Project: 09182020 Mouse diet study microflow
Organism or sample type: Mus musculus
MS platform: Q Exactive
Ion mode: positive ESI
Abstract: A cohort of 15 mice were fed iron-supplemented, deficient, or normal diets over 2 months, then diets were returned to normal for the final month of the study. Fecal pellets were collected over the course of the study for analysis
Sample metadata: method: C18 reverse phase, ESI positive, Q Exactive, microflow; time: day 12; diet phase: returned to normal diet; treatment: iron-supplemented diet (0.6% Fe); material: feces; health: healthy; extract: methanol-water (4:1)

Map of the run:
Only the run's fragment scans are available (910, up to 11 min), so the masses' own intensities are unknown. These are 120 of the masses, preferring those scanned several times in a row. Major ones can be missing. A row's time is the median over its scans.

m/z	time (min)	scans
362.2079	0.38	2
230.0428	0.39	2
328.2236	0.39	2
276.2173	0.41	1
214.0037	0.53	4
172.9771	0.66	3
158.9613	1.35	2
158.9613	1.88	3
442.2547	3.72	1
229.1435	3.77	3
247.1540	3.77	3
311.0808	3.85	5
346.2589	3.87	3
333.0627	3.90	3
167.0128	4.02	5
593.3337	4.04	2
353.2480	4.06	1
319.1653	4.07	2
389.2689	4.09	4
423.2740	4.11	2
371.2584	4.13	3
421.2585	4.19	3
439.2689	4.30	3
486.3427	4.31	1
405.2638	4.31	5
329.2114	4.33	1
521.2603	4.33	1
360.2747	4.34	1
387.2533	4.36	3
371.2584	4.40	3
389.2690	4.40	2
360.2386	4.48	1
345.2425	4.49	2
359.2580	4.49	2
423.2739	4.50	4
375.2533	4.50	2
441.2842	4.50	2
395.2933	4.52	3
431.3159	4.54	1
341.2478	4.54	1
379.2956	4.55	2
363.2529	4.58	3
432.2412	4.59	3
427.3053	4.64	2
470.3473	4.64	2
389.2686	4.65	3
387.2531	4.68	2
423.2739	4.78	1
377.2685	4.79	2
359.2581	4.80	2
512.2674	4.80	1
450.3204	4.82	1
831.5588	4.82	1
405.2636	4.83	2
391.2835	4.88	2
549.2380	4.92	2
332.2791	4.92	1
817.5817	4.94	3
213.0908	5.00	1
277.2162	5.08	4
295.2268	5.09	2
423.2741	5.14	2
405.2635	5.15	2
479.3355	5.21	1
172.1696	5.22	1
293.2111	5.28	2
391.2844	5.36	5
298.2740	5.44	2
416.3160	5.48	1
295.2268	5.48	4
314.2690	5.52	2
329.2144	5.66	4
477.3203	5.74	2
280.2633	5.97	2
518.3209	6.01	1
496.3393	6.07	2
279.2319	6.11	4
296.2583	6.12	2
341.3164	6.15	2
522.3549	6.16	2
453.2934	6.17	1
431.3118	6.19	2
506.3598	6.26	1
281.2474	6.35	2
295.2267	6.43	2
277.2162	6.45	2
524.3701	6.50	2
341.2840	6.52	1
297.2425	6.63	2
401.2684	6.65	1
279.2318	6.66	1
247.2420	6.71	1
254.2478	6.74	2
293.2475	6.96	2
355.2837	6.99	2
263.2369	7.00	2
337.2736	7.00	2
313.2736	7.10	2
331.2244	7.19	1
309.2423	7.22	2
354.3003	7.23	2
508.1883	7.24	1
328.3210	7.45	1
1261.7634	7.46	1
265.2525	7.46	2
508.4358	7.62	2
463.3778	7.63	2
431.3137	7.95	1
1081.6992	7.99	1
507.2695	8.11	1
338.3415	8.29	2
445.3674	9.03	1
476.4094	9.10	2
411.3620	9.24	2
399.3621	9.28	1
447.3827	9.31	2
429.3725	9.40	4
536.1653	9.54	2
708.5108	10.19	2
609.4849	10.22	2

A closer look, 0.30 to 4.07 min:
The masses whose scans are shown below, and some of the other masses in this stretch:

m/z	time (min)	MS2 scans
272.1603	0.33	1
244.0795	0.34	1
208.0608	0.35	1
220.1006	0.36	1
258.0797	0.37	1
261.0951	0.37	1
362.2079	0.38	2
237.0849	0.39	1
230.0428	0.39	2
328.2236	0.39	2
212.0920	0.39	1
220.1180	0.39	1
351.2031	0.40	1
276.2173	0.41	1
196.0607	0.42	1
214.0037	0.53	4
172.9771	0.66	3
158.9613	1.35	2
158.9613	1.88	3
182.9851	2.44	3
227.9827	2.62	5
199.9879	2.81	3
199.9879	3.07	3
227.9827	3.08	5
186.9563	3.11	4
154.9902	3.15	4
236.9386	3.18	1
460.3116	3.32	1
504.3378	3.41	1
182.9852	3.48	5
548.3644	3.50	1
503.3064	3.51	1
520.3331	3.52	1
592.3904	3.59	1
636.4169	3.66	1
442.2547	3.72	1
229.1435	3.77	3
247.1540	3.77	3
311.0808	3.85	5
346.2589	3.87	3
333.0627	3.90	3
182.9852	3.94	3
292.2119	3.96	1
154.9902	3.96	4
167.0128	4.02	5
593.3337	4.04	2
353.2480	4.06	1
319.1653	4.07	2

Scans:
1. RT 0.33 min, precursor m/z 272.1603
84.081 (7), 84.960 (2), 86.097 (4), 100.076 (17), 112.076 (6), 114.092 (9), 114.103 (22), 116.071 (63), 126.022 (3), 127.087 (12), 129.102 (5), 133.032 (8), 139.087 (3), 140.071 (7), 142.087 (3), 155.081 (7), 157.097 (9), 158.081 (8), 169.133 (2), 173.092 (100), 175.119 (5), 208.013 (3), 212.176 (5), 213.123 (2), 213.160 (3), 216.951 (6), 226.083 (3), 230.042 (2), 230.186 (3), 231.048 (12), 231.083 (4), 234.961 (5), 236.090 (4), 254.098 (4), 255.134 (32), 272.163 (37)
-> Ion C12H22N3O4+, likely [M+H]+ of C12H21N3O4; structure open. Likely class: Carboxylic acids and derivatives.
Annotated peaks: 272.163 C12H22N3O4+ precursor | 255.134 C12H19N2O4+ | 173.092 C7H13N2O3+ | 158.081 C7H12NO3+ | 157.097 C7H13N2O2+ | 155.081 C7H11N2O2+ | 140.071 C7H10NO2+ | 129.102 C6H13N2O+ | 127.087 C6H11N2O+ | 116.071 C5H10NO2+ | 114.103 C5H12N3+ | 114.092 C6H12NO+ | 112.076 C6H10NO+ | 100.076 C5H10NO+ | 86.097 C5H12N+ | 84.081 C5H10N+

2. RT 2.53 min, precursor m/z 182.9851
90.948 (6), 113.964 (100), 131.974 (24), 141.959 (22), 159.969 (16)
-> Likely inorganic or metal-containing ion.

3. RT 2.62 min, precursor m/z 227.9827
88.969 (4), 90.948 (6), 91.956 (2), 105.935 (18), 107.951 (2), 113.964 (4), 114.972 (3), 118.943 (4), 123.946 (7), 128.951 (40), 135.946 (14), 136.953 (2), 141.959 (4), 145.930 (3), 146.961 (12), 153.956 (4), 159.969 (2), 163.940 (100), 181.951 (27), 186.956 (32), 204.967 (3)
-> Likely inorganic or metal-containing ion.

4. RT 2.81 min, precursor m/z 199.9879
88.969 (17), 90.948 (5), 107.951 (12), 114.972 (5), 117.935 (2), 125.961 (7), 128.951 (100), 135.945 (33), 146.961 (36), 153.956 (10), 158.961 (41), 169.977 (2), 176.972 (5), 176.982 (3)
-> Likely inorganic or metal-containing ion.

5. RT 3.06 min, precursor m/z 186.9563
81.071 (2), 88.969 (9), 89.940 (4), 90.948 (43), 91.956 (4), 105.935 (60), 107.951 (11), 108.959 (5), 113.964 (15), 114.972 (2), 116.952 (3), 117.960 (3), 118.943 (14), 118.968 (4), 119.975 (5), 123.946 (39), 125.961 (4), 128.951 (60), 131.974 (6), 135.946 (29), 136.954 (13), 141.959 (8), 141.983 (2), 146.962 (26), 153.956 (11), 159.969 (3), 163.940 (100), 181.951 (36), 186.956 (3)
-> Likely inorganic or metal-containing ion.

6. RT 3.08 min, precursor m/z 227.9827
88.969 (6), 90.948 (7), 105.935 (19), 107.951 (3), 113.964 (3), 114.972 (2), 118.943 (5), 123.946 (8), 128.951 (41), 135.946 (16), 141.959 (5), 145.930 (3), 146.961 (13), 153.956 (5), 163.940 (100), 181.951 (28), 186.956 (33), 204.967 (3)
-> Likely inorganic or metal-containing ion.

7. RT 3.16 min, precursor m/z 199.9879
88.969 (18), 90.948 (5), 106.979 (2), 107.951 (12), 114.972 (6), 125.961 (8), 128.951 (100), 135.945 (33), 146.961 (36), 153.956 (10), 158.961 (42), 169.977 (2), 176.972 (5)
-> Likely inorganic or metal-containing ion.

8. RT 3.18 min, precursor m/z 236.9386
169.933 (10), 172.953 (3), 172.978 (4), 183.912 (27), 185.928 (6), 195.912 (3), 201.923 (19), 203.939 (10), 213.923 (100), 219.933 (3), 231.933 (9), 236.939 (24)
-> Likely inorganic or metal-containing ion.

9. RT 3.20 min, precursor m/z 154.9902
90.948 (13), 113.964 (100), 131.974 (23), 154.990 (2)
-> Likely inorganic or metal-containing ion.

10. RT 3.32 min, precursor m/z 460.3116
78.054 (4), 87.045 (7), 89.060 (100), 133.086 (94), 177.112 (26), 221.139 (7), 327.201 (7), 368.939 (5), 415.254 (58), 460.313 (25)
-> [M+NH4]+ of C20H42O10; best candidate, uncertain: PEG-10EO, CCOCCOCCOCCOCCOCCOCCOCCOCCOCCO. Likely class: Organooxygen compounds.
Structure candidates for C20H42O10 [M+NH4]+, most likely first: PEG-10EO, CCOCCOCCOCCOCCOCCOCCOCCOCCOCCO 0.54 | something else 0.46
Annotated peaks: 460.313 C20H46NO10+ precursor | 415.254 C18H39O10+ | 221.139 C10H21O5+ | 177.112 C8H17O4+ | 133.086 C6H13O3+ | 89.060 C4H9O2+ | 87.045 C4H7O2+

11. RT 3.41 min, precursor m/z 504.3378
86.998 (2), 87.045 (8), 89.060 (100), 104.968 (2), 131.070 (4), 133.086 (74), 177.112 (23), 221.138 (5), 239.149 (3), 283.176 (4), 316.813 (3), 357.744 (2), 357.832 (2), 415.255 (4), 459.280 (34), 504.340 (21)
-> [M+NH4]+ of C22H46O11; best candidate, uncertain: CCOCCOCCOCCOCCOCCOCCOCCOCCOCCOCCO. Likely class: Organooxygen compounds.
Structure candidates for C22H46O11 [M+NH4]+, most likely first: CCOCCOCCOCCOCCOCCOCCOCCOCCOCCOCCO 0.64 | OCCOCCOCCOCCOCCCCOCCOCCOCCOCCOCCO 0.03 | something else 0.33
Annotated peaks: 504.340 C22H50NO11+ precursor | 283.176 C12H27O7+ | 221.138 C10H21O5+ | 177.112 C8H17O4+ | 133.086 C6H13O3+ | 89.060 C4H9O2+ | 87.045 C4H7O2+

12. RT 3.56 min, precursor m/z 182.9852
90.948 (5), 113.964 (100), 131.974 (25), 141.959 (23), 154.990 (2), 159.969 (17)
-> Likely inorganic or metal-containing ion.

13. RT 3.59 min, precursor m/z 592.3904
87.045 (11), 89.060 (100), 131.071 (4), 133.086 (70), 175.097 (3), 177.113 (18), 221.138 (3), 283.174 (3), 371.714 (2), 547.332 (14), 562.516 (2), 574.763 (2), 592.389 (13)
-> Ion C26H58NO13+, likely [M+NH4]+ of C26H54O13; structure open. Likely class: Organooxygen compounds.
Structure candidates for C26H54O13 [M+NH4]+, most likely first: CCOCCOCCOCCOCCOCCOCCOCCOCCOCCOCCOCCOCCO 0.43 | OCCOCCOCCOCCOCCOCCCCOCCOCCOCCOCCOCCOCCO 0.05 | something else 0.52
Annotated peaks: 592.389 C26H58NO13+ precursor | 177.113 C8H17O4+ | 133.086 C6H13O3+ | 89.060 C4H9O2+ | 87.045 C4H7O2+

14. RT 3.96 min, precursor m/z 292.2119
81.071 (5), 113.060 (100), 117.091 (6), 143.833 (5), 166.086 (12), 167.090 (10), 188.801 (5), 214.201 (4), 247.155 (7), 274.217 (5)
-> Ion C14H30NO5+, likely [M+NH4]+ of C14H26O5; structure open.
Structure candidates for C14H26O5 [M+NH4]+, most likely first: 2-[2-(2-butoxyethoxy)ethoxy]ethyl 2-methylprop-2-enoate, C=C(C)C(=O)OCCOCCOCCOCCCC 0.11 | something else 0.89
Annotated peaks: 247.155 C12H23O5+ | 117.091 C6H13O2+ | 113.060 C6H9O2+ | 81.071 C6H9+

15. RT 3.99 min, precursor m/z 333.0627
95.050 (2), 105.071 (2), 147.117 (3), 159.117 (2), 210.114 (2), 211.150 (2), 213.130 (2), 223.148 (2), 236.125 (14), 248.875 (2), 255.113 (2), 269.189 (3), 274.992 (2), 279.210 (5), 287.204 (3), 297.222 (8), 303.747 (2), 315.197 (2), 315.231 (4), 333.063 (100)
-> Ion formula C12H14N4NaO4S+; adduct and structure open. This ion alone may not settle the call.

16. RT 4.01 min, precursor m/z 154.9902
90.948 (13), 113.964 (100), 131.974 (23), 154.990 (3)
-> Likely inorganic or metal-containing ion.

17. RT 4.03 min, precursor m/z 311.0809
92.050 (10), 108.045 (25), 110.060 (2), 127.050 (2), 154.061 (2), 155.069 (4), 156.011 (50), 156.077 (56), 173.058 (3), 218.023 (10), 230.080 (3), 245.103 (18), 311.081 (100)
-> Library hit: Sulfadimethoxine; C12H14N4O4S; [M+H]+; COc1cc(NS(=O)(=O)c2ccc(N)cc2)nc(OC)n1. Class: Benzene and substituted derivatives.
Annotated peaks: 311.081 C12H15N4O4S+ precursor | 245.103 C12H13N4O2+ | 218.023 C6H8N3O4S+ (*S(=O)(=O)Nc1cc(OC)nc(OC)n1) | 156.077 C6H10N3O2+ (*Nc1cc(OC)nc(OC)n1) | 156.011 C6H6NO2S+ (*S(=O)(=O)c1ccc(N)cc1) | 154.061 C6H8N3O2+ (*Nc1cc(OC)nc(OC)n1) | 127.050 C5H7N2O2+ | 110.060 C6H8NO+ | 108.045 C6H6NO+ | 92.050 C6H6N+ (*c1ccc(N)cc1)

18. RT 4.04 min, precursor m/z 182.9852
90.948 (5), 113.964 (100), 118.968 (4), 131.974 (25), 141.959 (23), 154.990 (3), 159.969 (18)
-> Likely inorganic or metal-containing ion.

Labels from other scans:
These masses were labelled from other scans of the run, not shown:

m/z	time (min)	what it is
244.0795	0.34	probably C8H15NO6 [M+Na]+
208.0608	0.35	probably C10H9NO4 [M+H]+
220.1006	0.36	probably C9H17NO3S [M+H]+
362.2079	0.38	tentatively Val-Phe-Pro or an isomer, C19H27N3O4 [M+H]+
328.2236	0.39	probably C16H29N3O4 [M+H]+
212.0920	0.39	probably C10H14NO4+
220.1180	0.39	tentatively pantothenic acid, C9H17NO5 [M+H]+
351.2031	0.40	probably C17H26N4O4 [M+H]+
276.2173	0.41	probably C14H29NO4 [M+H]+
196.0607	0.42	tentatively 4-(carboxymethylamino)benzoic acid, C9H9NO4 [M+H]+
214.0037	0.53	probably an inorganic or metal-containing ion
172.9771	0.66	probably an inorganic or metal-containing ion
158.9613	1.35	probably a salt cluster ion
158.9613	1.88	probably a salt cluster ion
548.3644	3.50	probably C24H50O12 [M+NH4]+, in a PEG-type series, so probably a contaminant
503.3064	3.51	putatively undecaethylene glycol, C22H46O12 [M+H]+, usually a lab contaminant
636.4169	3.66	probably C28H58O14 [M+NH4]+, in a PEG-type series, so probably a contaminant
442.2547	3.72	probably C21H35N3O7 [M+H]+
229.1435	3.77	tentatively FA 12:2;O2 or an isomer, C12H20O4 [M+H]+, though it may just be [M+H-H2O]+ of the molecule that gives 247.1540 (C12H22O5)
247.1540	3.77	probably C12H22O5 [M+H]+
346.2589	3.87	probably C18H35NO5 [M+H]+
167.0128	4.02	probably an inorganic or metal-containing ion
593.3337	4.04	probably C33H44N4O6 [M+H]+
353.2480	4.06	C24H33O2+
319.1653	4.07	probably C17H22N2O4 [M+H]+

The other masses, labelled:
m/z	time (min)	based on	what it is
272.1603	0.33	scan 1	probably C12H21N3O4 [M+H]+
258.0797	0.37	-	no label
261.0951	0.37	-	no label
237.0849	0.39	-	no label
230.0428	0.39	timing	probably [M+Na]+ of the molecule that gives 208.0608 (C10H9NO4)
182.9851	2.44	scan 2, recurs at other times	probably an inorganic or metal-containing ion (perhaps background, or a peak's tail)
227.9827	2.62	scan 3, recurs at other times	probably an inorganic or metal-containing ion (perhaps background, or a peak's tail)
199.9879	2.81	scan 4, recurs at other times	probably an inorganic or metal-containing ion (perhaps background, or a peak's tail)
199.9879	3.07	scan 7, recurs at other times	probably an inorganic or metal-containing ion (perhaps background, or a peak's tail)
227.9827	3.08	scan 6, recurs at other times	probably an inorganic or metal-containing ion (perhaps background, or a peak's tail)
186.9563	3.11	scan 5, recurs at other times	probably an inorganic or metal-containing ion (perhaps background, or a peak's tail)
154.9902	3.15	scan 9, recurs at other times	probably an inorganic or metal-containing ion (perhaps background, or a peak's tail)
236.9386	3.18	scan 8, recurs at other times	probably an inorganic or metal-containing ion (perhaps background, or a peak's tail)
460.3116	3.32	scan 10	tentatively PEG-10EO, C20H42O10 [M+NH4]+, usually a lab contaminant
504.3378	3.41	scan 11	tentatively CCOCCOCCOCCOCCOCCOCCOCCOCCOCCOCCO, C22H46O11 [M+NH4]+, usually a lab contaminant
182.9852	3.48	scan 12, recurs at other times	probably an inorganic or metal-containing ion (perhaps background, or a peak's tail)
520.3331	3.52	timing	probably [M+NH4]+ of the molecule that gives 503.3064 (putatively undecaethylene glycol), usually a lab contaminant
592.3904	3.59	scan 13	probably C26H54O13 [M+NH4]+, in a PEG-type series, so probably a contaminant
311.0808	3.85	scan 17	putatively Sulfadimethoxine, C12H14N4O4S [M+H]+, often an added standard
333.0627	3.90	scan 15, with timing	probably [M+Na]+ of the molecule that gives 311.0808 (putatively Sulfadimethoxine), often an added standard
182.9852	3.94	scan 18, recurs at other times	probably an inorganic or metal-containing ion (perhaps background, or a peak's tail)
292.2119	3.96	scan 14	probably C14H26O5 [M+NH4]+
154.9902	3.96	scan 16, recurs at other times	probably an inorganic or metal-containing ion (perhaps background, or a peak's tail)

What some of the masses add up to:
- At 0.35 min, 2 masses probably come from one molecule, C10H9NO4: 208.0608 [M+H]+ and 230.0428 [M+Na]+.
- At 3.51 min, 2 masses probably come from one molecule, putatively undecaethylene glycol (C22H46O12), usually a lab contaminant: 503.3064 [M+H]+ and 520.3331 [M+NH4]+.
- At 3.85 min, 2 masses probably come from one molecule, putatively Sulfadimethoxine (C12H14N4O4S), often an added standard: 311.0808 [M+H]+ and 333.0627 [M+Na]+.